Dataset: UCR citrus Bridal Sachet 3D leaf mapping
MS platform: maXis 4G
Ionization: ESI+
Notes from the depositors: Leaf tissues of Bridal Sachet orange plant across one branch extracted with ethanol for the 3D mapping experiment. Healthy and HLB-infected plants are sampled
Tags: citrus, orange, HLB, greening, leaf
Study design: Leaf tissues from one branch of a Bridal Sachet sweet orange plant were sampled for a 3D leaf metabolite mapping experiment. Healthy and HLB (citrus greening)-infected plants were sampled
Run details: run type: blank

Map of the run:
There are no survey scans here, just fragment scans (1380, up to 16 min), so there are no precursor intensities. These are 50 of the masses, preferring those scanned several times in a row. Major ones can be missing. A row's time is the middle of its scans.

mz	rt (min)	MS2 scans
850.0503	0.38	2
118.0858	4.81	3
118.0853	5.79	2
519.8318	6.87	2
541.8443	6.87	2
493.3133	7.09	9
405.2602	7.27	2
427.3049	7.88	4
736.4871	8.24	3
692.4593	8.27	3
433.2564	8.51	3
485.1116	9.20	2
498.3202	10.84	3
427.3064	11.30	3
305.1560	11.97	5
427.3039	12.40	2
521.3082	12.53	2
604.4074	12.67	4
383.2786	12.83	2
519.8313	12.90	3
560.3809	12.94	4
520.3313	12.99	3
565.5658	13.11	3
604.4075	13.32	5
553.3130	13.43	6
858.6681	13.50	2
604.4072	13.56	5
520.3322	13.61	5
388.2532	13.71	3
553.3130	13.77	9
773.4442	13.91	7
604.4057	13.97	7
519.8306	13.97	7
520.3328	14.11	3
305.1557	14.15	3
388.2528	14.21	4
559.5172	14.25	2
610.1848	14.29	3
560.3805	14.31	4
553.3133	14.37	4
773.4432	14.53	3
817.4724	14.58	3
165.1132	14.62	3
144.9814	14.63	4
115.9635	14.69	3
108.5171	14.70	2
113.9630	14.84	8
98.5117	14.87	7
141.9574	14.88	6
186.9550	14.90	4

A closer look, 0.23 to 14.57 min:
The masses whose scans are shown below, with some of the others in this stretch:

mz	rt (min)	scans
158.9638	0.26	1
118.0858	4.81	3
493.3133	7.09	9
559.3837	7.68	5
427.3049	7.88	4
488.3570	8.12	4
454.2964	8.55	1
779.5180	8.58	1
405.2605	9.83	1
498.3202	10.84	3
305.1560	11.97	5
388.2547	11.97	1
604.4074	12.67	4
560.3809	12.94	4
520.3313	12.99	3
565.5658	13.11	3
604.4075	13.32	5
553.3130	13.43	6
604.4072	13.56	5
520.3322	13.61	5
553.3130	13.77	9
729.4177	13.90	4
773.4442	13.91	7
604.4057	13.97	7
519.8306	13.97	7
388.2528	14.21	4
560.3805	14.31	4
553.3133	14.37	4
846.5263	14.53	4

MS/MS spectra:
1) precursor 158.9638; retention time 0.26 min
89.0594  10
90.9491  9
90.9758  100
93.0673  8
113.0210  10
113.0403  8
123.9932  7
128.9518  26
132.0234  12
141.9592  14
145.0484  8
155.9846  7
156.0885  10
Precursor loses CH2O to 128.9518.

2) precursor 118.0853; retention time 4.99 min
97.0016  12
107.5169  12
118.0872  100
Ion formula probably C5H12NO2+. This scan alone may not settle the call.

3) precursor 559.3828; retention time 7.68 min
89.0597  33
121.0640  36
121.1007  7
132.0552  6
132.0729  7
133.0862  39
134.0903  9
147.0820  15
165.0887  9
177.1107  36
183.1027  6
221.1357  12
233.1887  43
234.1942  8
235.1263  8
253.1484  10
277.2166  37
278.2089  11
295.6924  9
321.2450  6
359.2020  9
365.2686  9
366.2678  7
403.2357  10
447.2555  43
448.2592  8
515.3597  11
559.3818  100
Likely formula C30H54O9 ([M+H]+, ion C30H55O9+). Confidence 0.91.
Ranked candidates for C30H54O9 [M+H]+:
- Anapoe-X-114, CC(C)(C)CC(C)(C)c1ccc(OCCOCCOCCOCCOCCOCCOCCOCCO)cc1: 0.46
- something else: 0.54
Annotated peaks:
- 559.3818 = C30H55O9+ precursor
- 515.3597 = C28H51O8+ (loss of C2H4O)
- 447.2555 = C22H39O9+
- 365.2686 = C22H37O4+
- 359.2020 = C18H31O7+
- 277.2166 = C18H29O2+
- 221.1357 = C10H21O5+
- 133.0862 = C6H13O3+
- 121.1007 = C9H13+
- 89.0597 = C4H9O2+

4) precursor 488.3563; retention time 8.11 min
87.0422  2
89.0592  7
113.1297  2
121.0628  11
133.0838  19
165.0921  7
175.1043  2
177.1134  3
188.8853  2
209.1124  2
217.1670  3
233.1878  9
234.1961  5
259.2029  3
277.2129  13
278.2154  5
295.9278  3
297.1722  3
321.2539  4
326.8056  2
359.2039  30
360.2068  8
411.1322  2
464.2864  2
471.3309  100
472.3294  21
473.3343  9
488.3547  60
Composition C26H50NO7+; not identified further. Confidence 0.99. Class: Benzene and substituted derivatives.
Annotated peaks:
- 488.3547 = C26H50NO7+ precursor
- 472.3294 = C25H46NO7+ (loss of CH4)
- 471.3309 = C26H47O7+ (loss of NH3)
- 359.2039 = C18H31O7+

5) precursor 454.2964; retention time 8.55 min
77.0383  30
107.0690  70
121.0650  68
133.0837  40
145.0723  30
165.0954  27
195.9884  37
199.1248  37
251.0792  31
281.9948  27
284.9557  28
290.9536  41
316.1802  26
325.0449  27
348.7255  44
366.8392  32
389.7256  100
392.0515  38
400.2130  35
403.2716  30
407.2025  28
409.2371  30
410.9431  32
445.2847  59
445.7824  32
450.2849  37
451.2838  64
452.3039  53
Precursor loses C2H7N to 409.2371. By mass alone: 107.0690 C4H11O3+, 77.0383 C6H5+.

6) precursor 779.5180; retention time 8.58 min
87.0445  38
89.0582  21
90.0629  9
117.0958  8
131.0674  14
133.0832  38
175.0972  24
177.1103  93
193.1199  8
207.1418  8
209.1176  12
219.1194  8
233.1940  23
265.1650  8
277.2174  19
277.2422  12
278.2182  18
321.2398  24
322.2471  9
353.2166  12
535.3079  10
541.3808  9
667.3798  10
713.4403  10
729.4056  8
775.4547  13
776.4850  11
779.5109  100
Ion formula probably C40H75O14+. This ion alone may not settle the call. Confidence 0.69.
Annotated peaks:
- 779.5109 = C40H75O14+ precursor
- 713.4403 = C38H65O12+
- 535.3079 = C26H47O11+
- 353.2166 = C16H33O8+
- 321.2398 = C20H33O3+
- 277.2174 = C18H29O2+
- 265.1650 = C12H25O6+
- 209.1176 = C12H17O3+
- 193.1199 = C12H17O2+
- 175.0972 = C8H15O4+
- 89.0582 = C4H9O2+
- 87.0445 = C4H7O2+

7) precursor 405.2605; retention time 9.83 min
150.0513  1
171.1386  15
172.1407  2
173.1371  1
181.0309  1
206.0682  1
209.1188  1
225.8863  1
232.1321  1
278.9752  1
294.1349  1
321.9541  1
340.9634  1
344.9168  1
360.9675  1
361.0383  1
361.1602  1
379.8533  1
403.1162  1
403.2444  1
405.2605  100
Composition C22H38NaO5+; not identified further. This ion alone may not settle the call. Confidence 0.90.
Annotated peaks:
- 405.2605 = C22H38NaO5+ precursor
- 171.1386 = C10H19O2+

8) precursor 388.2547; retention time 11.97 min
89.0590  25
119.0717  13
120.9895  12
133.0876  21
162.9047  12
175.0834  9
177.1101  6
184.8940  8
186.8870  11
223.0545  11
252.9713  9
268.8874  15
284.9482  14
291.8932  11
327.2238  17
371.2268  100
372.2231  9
Precursor loses NH3 to 371.2268. By mass alone: 89.0590 C4H9O2+. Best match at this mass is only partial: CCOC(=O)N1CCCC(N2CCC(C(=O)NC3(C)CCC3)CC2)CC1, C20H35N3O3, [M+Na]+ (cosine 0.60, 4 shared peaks).

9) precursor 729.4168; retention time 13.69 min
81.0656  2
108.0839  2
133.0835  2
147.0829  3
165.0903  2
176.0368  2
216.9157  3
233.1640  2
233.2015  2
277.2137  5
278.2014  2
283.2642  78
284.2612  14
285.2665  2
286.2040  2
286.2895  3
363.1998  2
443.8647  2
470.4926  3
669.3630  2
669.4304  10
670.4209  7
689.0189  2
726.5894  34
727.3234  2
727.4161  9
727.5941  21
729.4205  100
Likely formula C36H66O12 ([M+K]+, ion C36H66KO12+). This ion alone may not settle the call. Confidence 0.91.
Annotated peaks:
- 729.4205 = C36H66KO12+ precursor
- 283.2642 = C18H35O2+
- 277.2137 = C18H29O2+

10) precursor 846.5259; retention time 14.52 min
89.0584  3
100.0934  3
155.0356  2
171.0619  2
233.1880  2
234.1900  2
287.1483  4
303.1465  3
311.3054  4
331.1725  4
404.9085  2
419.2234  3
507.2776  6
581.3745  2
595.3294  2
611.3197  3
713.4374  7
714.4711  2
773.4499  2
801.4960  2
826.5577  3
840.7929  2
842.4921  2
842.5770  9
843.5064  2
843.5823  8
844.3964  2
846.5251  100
By mass alone: 89.0584 C4H9O2+.

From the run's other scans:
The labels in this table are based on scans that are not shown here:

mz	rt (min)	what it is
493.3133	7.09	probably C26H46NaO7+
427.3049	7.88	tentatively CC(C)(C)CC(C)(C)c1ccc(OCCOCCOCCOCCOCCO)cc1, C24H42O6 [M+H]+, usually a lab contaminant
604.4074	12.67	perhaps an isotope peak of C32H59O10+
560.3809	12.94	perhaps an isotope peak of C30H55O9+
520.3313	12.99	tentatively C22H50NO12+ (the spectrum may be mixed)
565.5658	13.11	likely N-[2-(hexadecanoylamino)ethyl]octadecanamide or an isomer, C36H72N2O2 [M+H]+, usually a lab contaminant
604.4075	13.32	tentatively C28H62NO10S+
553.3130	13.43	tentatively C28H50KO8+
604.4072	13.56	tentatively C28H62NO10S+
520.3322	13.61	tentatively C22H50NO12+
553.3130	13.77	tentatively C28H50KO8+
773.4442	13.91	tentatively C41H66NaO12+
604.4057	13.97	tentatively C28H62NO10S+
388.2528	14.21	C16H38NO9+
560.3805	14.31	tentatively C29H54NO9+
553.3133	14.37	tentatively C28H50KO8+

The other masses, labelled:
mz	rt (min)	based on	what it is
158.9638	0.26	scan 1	unknown
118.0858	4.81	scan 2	tentatively C5H12NO2+
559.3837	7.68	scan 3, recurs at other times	probably C30H54O9 [M+H]+ (perhaps background, or a peak's tail)
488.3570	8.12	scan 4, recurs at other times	C26H50NO7+ (perhaps background, or a peak's tail)
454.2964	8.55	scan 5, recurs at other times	unknown (perhaps background, or a peak's tail)
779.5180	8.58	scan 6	tentatively C40H75O14+
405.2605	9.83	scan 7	probably C22H38NaO5+
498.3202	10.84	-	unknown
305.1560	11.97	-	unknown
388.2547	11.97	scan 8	unknown
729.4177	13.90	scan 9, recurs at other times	probably C36H66O12 [M+K]+ (perhaps background, or a peak's tail)
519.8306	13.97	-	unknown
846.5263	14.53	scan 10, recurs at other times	unknown (perhaps background, or a peak's tail)